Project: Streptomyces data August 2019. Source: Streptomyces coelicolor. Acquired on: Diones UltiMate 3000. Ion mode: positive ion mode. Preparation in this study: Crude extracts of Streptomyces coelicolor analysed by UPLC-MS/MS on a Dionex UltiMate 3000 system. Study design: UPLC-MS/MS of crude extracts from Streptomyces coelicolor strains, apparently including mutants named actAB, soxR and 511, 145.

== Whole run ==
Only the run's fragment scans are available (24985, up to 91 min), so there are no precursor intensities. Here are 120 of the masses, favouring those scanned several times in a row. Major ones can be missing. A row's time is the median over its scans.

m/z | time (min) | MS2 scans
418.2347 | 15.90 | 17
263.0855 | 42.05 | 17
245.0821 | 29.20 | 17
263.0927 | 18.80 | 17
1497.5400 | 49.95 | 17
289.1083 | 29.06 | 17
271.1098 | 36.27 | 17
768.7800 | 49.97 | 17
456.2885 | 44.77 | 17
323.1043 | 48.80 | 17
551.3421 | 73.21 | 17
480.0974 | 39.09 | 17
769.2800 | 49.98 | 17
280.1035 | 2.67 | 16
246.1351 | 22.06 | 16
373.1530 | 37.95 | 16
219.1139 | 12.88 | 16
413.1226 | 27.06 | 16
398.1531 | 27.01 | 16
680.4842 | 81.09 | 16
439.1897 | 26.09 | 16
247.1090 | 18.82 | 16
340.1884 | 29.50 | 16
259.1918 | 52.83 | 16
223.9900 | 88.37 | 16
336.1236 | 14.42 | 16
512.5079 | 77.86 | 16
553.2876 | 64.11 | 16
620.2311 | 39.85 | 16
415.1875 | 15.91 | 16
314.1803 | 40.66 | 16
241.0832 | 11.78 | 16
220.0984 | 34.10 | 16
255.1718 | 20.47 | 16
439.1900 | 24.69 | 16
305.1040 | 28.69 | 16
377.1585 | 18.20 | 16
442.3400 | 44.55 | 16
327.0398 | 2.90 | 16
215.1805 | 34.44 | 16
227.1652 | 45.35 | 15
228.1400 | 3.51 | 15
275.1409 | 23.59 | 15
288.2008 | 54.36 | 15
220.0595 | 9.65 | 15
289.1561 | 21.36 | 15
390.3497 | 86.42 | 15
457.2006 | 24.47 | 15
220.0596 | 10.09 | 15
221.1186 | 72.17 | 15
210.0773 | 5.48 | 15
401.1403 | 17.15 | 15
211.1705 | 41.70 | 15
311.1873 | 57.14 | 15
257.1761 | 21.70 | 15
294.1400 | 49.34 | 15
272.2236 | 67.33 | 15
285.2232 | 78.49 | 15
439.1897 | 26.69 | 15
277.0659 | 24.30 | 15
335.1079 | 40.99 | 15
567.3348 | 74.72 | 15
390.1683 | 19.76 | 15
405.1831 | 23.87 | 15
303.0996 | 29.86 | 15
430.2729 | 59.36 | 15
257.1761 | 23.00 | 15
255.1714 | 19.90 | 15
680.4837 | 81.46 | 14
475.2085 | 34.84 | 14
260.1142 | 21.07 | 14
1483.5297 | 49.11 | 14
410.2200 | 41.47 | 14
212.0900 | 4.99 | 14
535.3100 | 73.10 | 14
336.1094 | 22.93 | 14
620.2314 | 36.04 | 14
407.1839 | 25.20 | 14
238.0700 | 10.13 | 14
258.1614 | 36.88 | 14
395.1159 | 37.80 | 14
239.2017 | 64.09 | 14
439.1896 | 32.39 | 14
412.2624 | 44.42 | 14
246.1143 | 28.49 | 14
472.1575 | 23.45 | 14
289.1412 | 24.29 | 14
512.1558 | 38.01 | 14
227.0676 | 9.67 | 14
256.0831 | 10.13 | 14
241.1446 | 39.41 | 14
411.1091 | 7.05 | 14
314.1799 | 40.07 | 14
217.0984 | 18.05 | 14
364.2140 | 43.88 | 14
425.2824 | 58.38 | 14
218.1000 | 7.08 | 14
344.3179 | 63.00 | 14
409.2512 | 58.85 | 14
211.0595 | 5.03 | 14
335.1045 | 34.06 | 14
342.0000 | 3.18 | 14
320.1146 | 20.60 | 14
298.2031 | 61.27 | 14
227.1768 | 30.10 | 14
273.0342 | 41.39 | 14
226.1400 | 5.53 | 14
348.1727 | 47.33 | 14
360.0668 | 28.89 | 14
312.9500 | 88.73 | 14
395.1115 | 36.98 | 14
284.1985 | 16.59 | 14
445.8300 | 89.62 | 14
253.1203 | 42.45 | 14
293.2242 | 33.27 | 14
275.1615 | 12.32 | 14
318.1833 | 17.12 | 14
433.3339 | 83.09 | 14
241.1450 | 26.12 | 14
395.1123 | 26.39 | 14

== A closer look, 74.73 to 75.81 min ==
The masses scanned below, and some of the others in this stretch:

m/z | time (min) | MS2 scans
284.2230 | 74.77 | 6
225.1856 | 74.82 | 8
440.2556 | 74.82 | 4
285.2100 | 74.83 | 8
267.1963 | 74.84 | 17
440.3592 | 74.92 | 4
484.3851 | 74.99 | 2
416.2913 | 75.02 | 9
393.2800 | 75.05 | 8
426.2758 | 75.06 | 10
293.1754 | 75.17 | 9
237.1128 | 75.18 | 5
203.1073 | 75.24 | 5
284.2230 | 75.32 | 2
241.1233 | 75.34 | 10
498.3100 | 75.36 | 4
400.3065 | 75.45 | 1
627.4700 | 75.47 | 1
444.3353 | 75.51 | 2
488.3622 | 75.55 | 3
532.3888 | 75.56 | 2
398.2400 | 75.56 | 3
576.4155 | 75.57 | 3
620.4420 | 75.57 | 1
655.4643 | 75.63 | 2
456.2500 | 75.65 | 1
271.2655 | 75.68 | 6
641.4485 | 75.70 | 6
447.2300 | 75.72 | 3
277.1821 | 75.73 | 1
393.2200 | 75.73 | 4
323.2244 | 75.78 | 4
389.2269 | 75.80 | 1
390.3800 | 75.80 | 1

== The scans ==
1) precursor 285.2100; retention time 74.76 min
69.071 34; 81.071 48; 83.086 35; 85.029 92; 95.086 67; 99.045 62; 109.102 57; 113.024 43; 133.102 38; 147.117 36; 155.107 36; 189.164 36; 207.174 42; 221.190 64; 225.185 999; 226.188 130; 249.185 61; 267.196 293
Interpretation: By mass alone: 109.102 C8H13+, 95.086 C7H11+, 85.029 C4H5O2+. Formula: undetermined. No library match.

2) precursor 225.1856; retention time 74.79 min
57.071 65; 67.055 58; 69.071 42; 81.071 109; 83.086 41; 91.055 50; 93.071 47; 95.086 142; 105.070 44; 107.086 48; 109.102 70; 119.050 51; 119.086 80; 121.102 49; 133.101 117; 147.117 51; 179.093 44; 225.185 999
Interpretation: Composition C14H25O2+; not identified further.
Peak assignments: 57.071 = C4H9+ | 67.055 = C5H7+ | 69.071 = C5H9+ | 81.071 = C6H9+ | 83.086 = C6H11+ | 91.055 = C7H7+ | 93.071 = C7H9+ | 95.086 = C7H11+ | 105.070 = C8H9+ | 107.086 = C8H11+ | 109.102 = C8H13+ | 119.086 = C9H11+ | 121.102 = C9H13+ | 147.117 = C11H15+ | 225.185 = C14H25O2+ (precursor)

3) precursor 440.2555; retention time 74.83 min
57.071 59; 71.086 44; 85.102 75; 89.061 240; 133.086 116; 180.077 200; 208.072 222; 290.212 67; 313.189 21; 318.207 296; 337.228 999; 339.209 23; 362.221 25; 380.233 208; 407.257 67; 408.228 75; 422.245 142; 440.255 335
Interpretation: C25H34N3O4+; most likely C25H33N3O4 as [M+H]+. No structure assigned.
Peak assignments: 57.071 = C4H9+ | 71.086 = C5H11+ | 85.102 = C6H13+ | 180.077 = C8H10N3O2+ | 208.072 = C9H10N3O3+ | 290.212 = C18H28NO2+ | 318.207 = C19H28NO3+ | 337.228 = C22H29N2O+ | 380.233 = C23H30N3O2+ (C2H4O2 lost) | 408.228 = C24H30N3O3+ (CH4O lost) | 422.245 = C25H32N3O3+ (H2O lost) | 440.255 = C25H34N3O4+ (precursor)

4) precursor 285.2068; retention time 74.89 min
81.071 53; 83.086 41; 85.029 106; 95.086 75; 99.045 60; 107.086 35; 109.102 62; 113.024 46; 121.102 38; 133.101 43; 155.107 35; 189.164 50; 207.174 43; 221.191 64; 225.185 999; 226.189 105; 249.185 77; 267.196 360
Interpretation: C16H29O4+; most likely C16H28O4 as [M+H]+. No structure assigned.
Candidates for C16H28O4 [M+H]+, with the chance of each: CCCCCCCCCCCC(=O)CC(=O)CC(=O)O (in silico) 13% | 13,15-dioxohexadecanoic acid, CC(=O)CC(=O)CCCCCCCCCCCC(=O)O 4% | not listed 83%
Peak assignments: 81.071 = C6H9+ | 83.086 = C6H11+ | 85.029 = C4H5O2+ | 95.086 = C7H11+ | 99.045 = C5H7O2+ | 109.102 = C8H13+ | 113.024 = C5H5O3+ | 133.101 = C10H13+ | 189.164 = C14H21+ | 207.174 = C14H23O+ (C2H6O3 lost) | 221.191 = C15H25O+ (CH2O2 + H2O lost) | 225.185 = C14H25O2+ (C2H4O2 lost) | 249.185 = C16H25O2+ (2 H2O lost) | 267.196 = C16H27O3+ (H2O lost)

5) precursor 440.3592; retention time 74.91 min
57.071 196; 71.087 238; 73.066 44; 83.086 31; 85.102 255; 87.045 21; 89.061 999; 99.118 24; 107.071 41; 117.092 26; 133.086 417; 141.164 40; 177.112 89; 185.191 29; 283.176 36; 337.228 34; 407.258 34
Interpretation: Tentatively CCCCCCCCCCOCCOCCOCCOCCOCCOCCO or a related isomer (C22H46O7, [M+NH4]+). Class: Organooxygen compounds.
Peak assignments: 57.071 = C4H9+ | 71.087 = C5H11+ | 73.066 = C4H9O+ | 85.102 = C6H13+ | 89.061 = C4H9O2+ | 107.071 = C4H11O3+ | 133.086 = C6H13O3+ | 141.164 = C10H21+ | 177.112 = C8H17O4+

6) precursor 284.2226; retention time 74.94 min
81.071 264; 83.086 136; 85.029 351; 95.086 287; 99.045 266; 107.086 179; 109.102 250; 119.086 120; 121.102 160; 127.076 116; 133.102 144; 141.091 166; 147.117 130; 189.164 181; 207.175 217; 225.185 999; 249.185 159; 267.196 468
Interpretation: Composition C16H30NO3+; not identified further.
Peak assignments: 81.071 = C6H9+ | 83.086 = C6H11+ | 85.029 = C4H5O2+ | 95.086 = C7H11+ | 99.045 = C5H7O2+ | 107.086 = C8H11+ | 109.102 = C8H13+ | 119.086 = C9H11+ | 121.102 = C9H13+ | 127.076 = C7H11O2+ | 133.102 = C10H13+ | 141.091 = C8H13O2+ | 147.117 = C11H15+ | 189.164 = C14H21+ | 207.175 = C14H23O+ (C2H7NO2 lost) | 225.185 = C14H25O2+ (C2H5NO lost) | 249.185 = C16H25O2+ (H2O + NH3 lost) | 267.196 = C16H27O3+ (NH3 lost)

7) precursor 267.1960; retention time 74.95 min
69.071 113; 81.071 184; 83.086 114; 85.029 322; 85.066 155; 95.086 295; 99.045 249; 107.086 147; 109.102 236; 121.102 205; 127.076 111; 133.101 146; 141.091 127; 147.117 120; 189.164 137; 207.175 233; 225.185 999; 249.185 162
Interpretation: Tentative composition C16H27O3+.
Peak assignments: 69.071 = C5H9+ | 81.071 = C6H9+ | 83.086 = C6H11+ | 85.029 = C4H5O2+ | 85.066 = C5H9O+ | 95.086 = C7H11+ | 99.045 = C5H7O2+ | 107.086 = C8H11+ | 109.102 = C8H13+ | 121.102 = C9H13+ | 127.076 = C7H11O2+ | 133.101 = C10H13+ | 141.091 = C8H13O2+ | 147.117 = C11H15+ | 189.164 = C14H21+ (C2H6O3 lost) | 207.175 = C14H23O+ (C2H4O2 lost) | 225.185 = C14H25O2+ (C2H2O lost) | 249.185 = C16H25O2+ (H2O lost)

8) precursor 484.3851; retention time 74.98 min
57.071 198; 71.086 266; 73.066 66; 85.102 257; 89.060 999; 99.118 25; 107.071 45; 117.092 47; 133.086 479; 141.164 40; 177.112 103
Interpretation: Tentatively CCCCCCCCCCOCCOCCOCCOCCOCCOCCOCCO or a related isomer (C24H50O8, [M+NH4]+). Class: Organooxygen compounds.
Peak assignments: 57.071 = C4H9+ | 71.086 = C5H11+ | 73.066 = C4H9O+ | 85.102 = C6H13+ | 89.060 = C4H9O2+ | 107.071 = C4H11O3+ | 117.092 = C6H13O2+ | 133.086 = C6H13O3+ | 177.112 = C8H17O4+

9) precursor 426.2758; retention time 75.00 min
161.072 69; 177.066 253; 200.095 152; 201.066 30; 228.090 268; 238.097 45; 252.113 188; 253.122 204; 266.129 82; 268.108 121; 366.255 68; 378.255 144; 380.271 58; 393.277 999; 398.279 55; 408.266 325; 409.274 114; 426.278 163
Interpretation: Tentative formulas, best first: C25H36N3O3+, score 0.41. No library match.

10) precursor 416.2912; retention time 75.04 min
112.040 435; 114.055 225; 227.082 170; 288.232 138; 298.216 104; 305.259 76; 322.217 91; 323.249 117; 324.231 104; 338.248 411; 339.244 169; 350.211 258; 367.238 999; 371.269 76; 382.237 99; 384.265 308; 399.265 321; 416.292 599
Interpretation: Losses from the precursor: NH3 to 399.265, CH4O to 384.265. Tentative formulas, best first: C24H38N3O3+, score 0.59; C22H39N3NaO3+, score 0.22. If right, neutral C24H37N3O3, [M+H]+. If C24H38N3O3+: fragments: 399.265 C24H35N2O3+, 384.265 C23H34N3O2+, 371.269 C23H35N2O2+, 367.238 C23H31N2O2+, 339.244 C22H31N2O+, 338.248 C23H32NO+, 324.231 C22H30NO+, 323.249 C22H31N2+, 322.217 C22H28NO+, 305.259 C19H33N2O+, 298.216 C20H28NO+, 288.232 C19H30NO+, 227.082 C13H11N2O2+, 114.055 C5H8NO2+, 112.040 C5H6NO2+. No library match.

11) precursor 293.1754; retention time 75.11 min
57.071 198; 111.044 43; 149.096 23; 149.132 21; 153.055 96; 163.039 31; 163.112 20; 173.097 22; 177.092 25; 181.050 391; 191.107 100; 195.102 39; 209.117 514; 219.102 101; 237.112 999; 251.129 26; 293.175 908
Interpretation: C17H25O4+; most likely C17H24O4 as [M+H]+. No structure assigned.
Peak assignments: 57.071 = C4H9+ | 111.044 = C6H7O2+ | 153.055 = C8H9O3+ | 181.050 = C9H9O4+ | 191.107 = C12H15O2+ | 209.117 = C12H17O3+ (C5H8O lost) | 219.102 = C13H15O3+ (C4H10O lost) | 237.112 = C13H17O4+ (C4H8 lost) | 293.175 = C17H25O4+ (precursor)

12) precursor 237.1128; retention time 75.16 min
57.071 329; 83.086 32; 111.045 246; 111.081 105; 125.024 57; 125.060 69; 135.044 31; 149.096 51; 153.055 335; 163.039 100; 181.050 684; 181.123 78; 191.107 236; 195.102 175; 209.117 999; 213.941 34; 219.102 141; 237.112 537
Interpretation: Composition C13H17O4+; not identified further.
Peak assignments: 57.071 = C4H9+ | 111.045 = C6H7O2+ | 111.081 = C7H11O+ | 125.024 = C6H5O3+ | 125.060 = C7H9O2+ | 149.096 = C10H13O+ (C3H4O3 lost) | 153.055 = C8H9O3+ (C5H8O lost) | 163.039 = C9H7O3+ (C4H10O lost) | 181.050 = C9H9O4+ (C4H8 lost) | 181.123 = C11H17O2+ (C2O2 lost) | 191.107 = C12H15O2+ (CH2O2 lost) | 195.102 = C11H15O3+ (C2H2O lost) | 209.117 = C12H17O3+ (CO lost) | 219.102 = C13H15O3+ (H2O lost) | 237.112 = C13H17O4+ (precursor)

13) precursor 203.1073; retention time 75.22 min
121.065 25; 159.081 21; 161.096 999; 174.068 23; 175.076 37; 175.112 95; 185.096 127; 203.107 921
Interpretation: Composition C13H15O2+; not identified further.
Peak assignments: 161.096 = C11H13O+ (C2H2O lost) | 175.112 = C12H15O+ (CO lost) | 185.096 = C13H13O+ (H2O lost) | 203.107 = C13H15O2+ (precursor)

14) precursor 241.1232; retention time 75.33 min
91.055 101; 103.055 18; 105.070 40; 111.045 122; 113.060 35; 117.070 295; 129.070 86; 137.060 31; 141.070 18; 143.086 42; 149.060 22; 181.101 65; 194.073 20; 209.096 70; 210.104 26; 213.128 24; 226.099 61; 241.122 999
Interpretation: Composition C16H17O2+; not identified further.
Peak assignments: 91.055 = C7H7+ | 103.055 = C8H7+ | 105.070 = C8H9+ | 111.045 = C6H7O2+ | 113.060 = C6H9O2+ | 117.070 = C9H9+ | 129.070 = C10H9+ | 137.060 = C8H9O2+ | 141.070 = C11H9+ | 143.086 = C11H11+ (C5H6O2 lost) | 149.060 = C9H9O2+ (C7H8 lost) | 181.101 = C14H13+ (C2H4O2 lost) | 209.096 = C15H13O+ (CH4O lost) | 213.128 = C15H17O+ (CO lost) | 226.099 = C15H14O2+• | 241.122 = C16H17O2+ (precursor)

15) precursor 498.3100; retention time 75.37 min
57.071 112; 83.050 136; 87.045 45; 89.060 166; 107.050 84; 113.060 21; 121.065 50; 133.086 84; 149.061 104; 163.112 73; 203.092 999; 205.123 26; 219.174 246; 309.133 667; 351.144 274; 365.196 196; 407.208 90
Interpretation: Tentative composition C26H44NO8+.
Candidates for C26H40O8 [M+NH4]+, with the chance of each: CC(=O)OCC(CO)(COC(C)=O)COC(=O)CCc1cc(C(C)(C)C)c(O)c(C(C)(C)C)c1 (in silico) 11% | not listed 89%
Peak assignments: 83.050 = C5H7O+ | 87.045 = C4H7O2+ | 89.060 = C4H9O2+ | 107.050 = C7H7O+ | 121.065 = C8H9O+ | 133.086 = C6H13O3+ | 149.061 = C9H9O2+ | 163.112 = C11H15O+ | 203.092 = C9H15O5+ | 219.174 = C15H23O+ | 309.133 = C16H21O6+ | 365.196 = C20H29O6+

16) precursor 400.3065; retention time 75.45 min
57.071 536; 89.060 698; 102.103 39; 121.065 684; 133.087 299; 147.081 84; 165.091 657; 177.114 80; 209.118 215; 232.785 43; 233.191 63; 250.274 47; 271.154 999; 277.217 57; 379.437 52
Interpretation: Likely Triton X-45(n=4), CC(C)(C)CC(C)(C)c1ccc(OCCOCCOCCOCCO)cc1 (C22H38O5, [M+NH4]+). Class: Benzene and substituted derivatives.
Candidates for C22H38O5 [M+NH4]+, with the chance of each: Triton X-45(n=4), CC(C)(C)CC(C)(C)c1ccc(OCCOCCOCCOCCO)cc1 79% | not listed 21%
Peak assignments: 121.065 = C8H9O+ | 147.081 = C10H11O+ | 165.091 = C10H13O2+ | 209.118 = C12H17O3+ | 271.154 = C14H23O5+

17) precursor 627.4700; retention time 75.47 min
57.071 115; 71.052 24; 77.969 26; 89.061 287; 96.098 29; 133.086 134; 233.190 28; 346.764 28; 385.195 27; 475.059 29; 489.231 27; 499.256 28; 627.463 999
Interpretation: By mass alone: 89.061 C4H9O2+, 57.071 C4H9+. Formula: undetermined. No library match.

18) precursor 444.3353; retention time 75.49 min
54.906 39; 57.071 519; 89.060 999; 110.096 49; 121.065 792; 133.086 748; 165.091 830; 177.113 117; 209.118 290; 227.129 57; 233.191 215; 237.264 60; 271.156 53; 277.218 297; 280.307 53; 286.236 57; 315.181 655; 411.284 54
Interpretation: Likely CC(C)(C)CC(C)(C)c1ccc(OCCOCCOCCOCCOCCO)cc1 (C24H42O6, [M+NH4]+). Class: Benzene and substituted derivatives.
Candidates for C24H42O6 [M+NH4]+, with the chance of each: CC(C)(C)CC(C)(C)c1ccc(OCCOCCOCCOCCOCCO)cc1 76% | not listed 24%
Peak assignments: 57.071 = C4H9+ | 121.065 = C8H9O+ | 165.091 = C10H13O2+ | 209.118 = C12H17O3+ | 227.129 = C12H19O4+ | 233.191 = C16H25O+ | 271.156 = C14H23O5+ | 315.181 = C16H27O6+

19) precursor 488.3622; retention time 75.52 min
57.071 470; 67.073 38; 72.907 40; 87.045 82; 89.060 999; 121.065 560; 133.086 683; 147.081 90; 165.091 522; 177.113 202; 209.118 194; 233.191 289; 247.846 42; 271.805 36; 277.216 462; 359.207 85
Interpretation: Likely CC(C)(C)CC(C)(C)c1ccc(OCCOCCOCCOCCOCCOCCO)cc1 (C26H46O7, [M+NH4]+). Class: Benzene and substituted derivatives.
Candidates for C26H46O7 [M+NH4]+, with the chance of each: CC(C)(C)CC(C)(C)c1ccc(OCCOCCOCCOCCOCCOCCO)cc1 77% | not listed 23%
Peak assignments: 57.071 = C4H9+ | 87.045 = C4H7O2+ | 121.065 = C8H9O+ | 147.081 = C10H11O+ | 165.091 = C10H13O2+ | 209.118 = C12H17O3+ | 233.191 = C16H25O+ | 359.207 = C18H31O7+

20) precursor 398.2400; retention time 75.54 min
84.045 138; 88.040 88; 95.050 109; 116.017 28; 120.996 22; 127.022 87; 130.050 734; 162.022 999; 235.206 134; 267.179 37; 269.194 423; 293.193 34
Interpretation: By mass alone: 130.050 C5H8NO3+, 95.050 C6H7O+, 88.040 C3H6NO2+, 84.045 C4H6NO+. Tentative formulas, best first: C21H36NO4S+, score 0.26. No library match.

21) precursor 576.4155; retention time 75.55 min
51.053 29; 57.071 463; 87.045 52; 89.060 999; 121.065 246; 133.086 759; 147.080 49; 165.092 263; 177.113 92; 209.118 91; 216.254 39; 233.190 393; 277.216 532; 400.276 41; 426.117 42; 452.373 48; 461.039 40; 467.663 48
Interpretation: [M+NH4]+ of C30H54O9; best candidate, uncertain: Anapoe-X-114, CC(C)(C)CC(C)(C)c1ccc(OCCOCCOCCOCCOCCOCCOCCOCCO)cc1.
Candidates for C30H54O9 [M+NH4]+, with the chance of each: Anapoe-X-114, CC(C)(C)CC(C)(C)c1ccc(OCCOCCOCCOCCOCCOCCOCCOCCO)cc1 52% | CCCCCCCCc1ccc(OCCOCCOCCOCCOCCOCCOCCOCCO)cc1 11% | not listed 37%
Peak assignments: 57.071 = C4H9+ | 87.045 = C4H7O2+ | 89.060 = C4H9O2+ | 121.065 = C8H9O+ | 133.086 = C6H13O3+ | 147.080 = C10H11O+ | 165.092 = C10H13O2+ | 177.113 = C8H17O4+ | 209.118 = C12H17O3+ | 233.190 = C16H25O+ | 277.216 = C18H29O2+ | 452.373 = C27H50NO4+

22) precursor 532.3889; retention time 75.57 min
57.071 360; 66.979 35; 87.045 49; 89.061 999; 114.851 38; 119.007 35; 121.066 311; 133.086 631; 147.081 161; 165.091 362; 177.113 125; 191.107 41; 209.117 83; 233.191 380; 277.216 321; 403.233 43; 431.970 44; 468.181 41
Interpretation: Likely CC(C)(C)CC(C)(C)c1ccc(OCCOCCOCCOCCOCCOCCOCCO)cc1 (C28H50O8, [M+NH4]+). Class: Benzene and substituted derivatives.
Candidates for C28H50O8 [M+NH4]+, with the chance of each: CC(C)(C)CC(C)(C)c1ccc(OCCOCCOCCOCCOCCOCCOCCO)cc1 78% | not listed 22%
Peak assignments: 57.071 = C4H9+ | 87.045 = C4H7O2+ | 121.066 = C8H9O+ | 147.081 = C10H11O+ | 165.091 = C10H13O2+ | 191.107 = C12H15O2+ | 209.117 = C12H17O3+ | 233.191 = C16H25O+ | 277.216 = C18H29O2+ | 403.233 = C20H35O8+

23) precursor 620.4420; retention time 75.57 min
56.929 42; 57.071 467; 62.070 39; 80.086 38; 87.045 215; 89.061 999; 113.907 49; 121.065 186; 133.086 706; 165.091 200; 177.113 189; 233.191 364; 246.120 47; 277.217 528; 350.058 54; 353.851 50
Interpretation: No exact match. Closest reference: Nonoxynol-9, CCCCCCCCCc1ccc(OCCOCCOCCOCCOCCOCCOCCOCCOCCO)cc1 ([M+NH4]+ 634.4525), shifted by -14.0157 (-CH2). (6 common, 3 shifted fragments) That gives C32H58O10 ([M+NH4]+). Likely change: one CH2 fewer (demethylated form or lower homolog). The formula is firmer than the structure.
Peak assignments: 57.071 = C4H9+ | 87.045 = C4H7O2+ | 89.061 = C4H9O2+ | 121.065 = C8H9O+ | 133.086 = C6H13O3+ | 165.091 = C10H13O2+ | 177.113 = C8H17O4+ | 233.191 = C16H25O+ | 277.217 = C18H29O2+

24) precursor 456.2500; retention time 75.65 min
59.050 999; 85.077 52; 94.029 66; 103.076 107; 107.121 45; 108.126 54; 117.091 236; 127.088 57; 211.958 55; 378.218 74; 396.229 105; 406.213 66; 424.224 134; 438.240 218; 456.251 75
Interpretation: Losses from the precursor: H2O to 438.240, CH4O to 424.224, C2H4O2 to 396.229. By mass alone: 117.091 C6H13O2+, 103.076 C5H11O2+, 94.029 C5H4NO+, 85.077 C4H9N2+, 59.050 C3H7O+. Tentative formulas, best first: C25H34N3O5+, score 0.24. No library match.

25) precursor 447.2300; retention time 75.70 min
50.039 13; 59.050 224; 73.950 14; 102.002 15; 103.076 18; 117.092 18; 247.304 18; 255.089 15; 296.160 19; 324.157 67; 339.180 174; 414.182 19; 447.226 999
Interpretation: By mass alone: 117.092 C6H13O2+, 103.076 C5H11O2+. Formula: undetermined. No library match.

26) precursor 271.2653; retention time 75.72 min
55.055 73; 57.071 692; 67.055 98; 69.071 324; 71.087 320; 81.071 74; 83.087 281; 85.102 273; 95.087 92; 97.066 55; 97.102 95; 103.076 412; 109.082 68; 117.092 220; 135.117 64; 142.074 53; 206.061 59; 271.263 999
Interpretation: C17H35O2+; most likely C17H34O2 as [M+H]+. No structure assigned. Class: Fatty Acyls.
Candidates for C17H34O2 [M+H]+, with the chance of each: Methyl hexadecanoate, CCCCCCCCCCCCCCCC(=O)OC 37% | not listed 63%
Peak assignments: 55.055 = C4H7+ | 57.071 = C4H9+ | 71.087 = C5H11+ | 83.087 = C6H11+ | 85.102 = C6H13+ | 95.087 = C7H11+ | 97.066 = C6H9O+ | 97.102 = C7H13+ | 103.076 = C5H11O2+ | 117.092 = C6H13O2+ | 135.117 = C10H15+ | 271.263 = C17H35O2+ (precursor)

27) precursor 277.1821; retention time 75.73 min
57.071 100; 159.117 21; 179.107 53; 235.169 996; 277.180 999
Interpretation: C17H25O3+; most likely C17H24O3 as [M+H]+. No structure assigned.
Candidates for C17H24O3 [M+H]+, with the chance of each: (3,6-ditert-butyl-2-formylphenyl) acetate, CC(=O)Oc1c(C(C)(C)C)ccc(C(C)(C)C)c1C=O 9% | (2,6-ditert-butyl-4-formylphenyl) acetate, CC(=O)Oc1c(C(C)(C)C)cc(C=O)cc1C(C)(C)C 4% | CC(=O)OC=C1C=C(C(C)(C)C)C(=O)C(C(C)(C)C)=C1 3% | not listed 84%
Peak assignments: 57.071 = C4H9+ | 179.107 = C11H15O2+ (C6H10O lost) | 235.169 = C15H23O2+ (C2H2O lost) | 277.180 = C17H25O3+ (precursor)

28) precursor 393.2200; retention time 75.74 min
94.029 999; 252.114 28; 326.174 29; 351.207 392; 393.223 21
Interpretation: Losses from the precursor: C2H2O to 351.207. By mass alone: 94.029 C5H4NO+. Tentative formulas, best first: C24H29N2O3+, score 0.45. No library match.

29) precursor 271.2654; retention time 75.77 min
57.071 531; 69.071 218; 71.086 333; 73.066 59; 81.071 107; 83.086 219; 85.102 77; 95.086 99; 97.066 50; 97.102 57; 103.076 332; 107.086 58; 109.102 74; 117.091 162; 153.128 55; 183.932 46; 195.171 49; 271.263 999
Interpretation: C17H35O2+; most likely C17H34O2 as [M+H]+. No structure assigned. Class: Fatty Acyls.
Candidates for C17H34O2 [M+H]+, with the chance of each: Methyl hexadecanoate, CCCCCCCCCCCCCCCC(=O)OC 37% | not listed 63%
Peak assignments: 57.071 = C4H9+ | 69.071 = C5H9+ | 71.086 = C5H11+ | 73.066 = C4H9O+ | 81.071 = C6H9+ | 83.086 = C6H11+ | 85.102 = C6H13+ | 95.086 = C7H11+ | 97.066 = C6H9O+ | 97.102 = C7H13+ | 103.076 = C5H11O2+ | 107.086 = C8H11+ | 109.102 = C8H13+ | 117.091 = C6H13O2+ | 271.263 = C17H35O2+ (precursor)

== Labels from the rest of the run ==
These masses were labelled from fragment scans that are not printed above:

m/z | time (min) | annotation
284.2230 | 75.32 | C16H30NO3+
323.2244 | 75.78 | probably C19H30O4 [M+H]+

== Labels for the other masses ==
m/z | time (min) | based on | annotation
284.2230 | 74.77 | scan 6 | C16H30NO3+
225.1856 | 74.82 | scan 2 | C14H25O2+
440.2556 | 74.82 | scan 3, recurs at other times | probably C25H33N3O4 [M+H]+ (perhaps background, or a peak's tail)
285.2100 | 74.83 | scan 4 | probably C16H28O4 [M+H]+
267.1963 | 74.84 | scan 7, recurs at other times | tentatively C16H27O3+ (perhaps background, or a peak's tail)
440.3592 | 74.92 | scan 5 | tentatively CCCCCCCCCCOCCOCCOCCOCCOCCOCCO or an isomer, C22H46O7 [M+NH4]+, usually a lab contaminant
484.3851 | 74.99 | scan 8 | tentatively CCCCCCCCCCOCCOCCOCCOCCOCCOCCOCCO or an isomer, C24H50O8 [M+NH4]+, usually a lab contaminant
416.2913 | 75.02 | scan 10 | not assigned
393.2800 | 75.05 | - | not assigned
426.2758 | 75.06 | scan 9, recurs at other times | not assigned (perhaps background, or a peak's tail)
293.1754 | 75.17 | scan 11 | probably C17H24O4 [M+H]+
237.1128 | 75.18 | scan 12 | C13H17O4+
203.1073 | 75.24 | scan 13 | C13H15O2+
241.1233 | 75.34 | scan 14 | C16H17O2+
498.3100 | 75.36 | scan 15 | tentatively C26H44NO8+
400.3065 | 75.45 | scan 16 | likely Triton X-45(n=4), C22H38O5 [M+NH4]+, usually a lab contaminant
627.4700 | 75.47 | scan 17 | not assigned
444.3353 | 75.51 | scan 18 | likely CC(C)(C)CC(C)(C)c1ccc(OCCOCCOCCOCCOCCO)cc1, C24H42O6 [M+NH4]+, usually a lab contaminant
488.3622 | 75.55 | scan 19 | likely CC(C)(C)CC(C)(C)c1ccc(OCCOCCOCCOCCOCCOCCO)cc1, C26H46O7 [M+NH4]+, usually a lab contaminant
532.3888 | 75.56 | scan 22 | likely CC(C)(C)CC(C)(C)c1ccc(OCCOCCOCCOCCOCCOCCOCCO)cc1, C28H50O8 [M+NH4]+, usually a lab contaminant
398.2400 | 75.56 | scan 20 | not assigned
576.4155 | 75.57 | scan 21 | tentatively Anapoe-X-114, C30H54O9 [M+NH4]+, usually a lab contaminant
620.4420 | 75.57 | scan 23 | probably C32H58O10 [M+NH4]+
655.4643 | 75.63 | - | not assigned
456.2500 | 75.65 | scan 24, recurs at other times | not assigned (perhaps background, or a peak's tail)
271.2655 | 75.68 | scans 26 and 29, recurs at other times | probably C17H34O2 [M+H]+ (perhaps background, or a peak's tail)
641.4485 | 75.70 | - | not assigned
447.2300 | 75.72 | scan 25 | not assigned
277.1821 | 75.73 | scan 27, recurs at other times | probably C17H24O3 [M+H]+ (perhaps background, or a peak's tail)
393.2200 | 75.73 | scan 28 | not assigned
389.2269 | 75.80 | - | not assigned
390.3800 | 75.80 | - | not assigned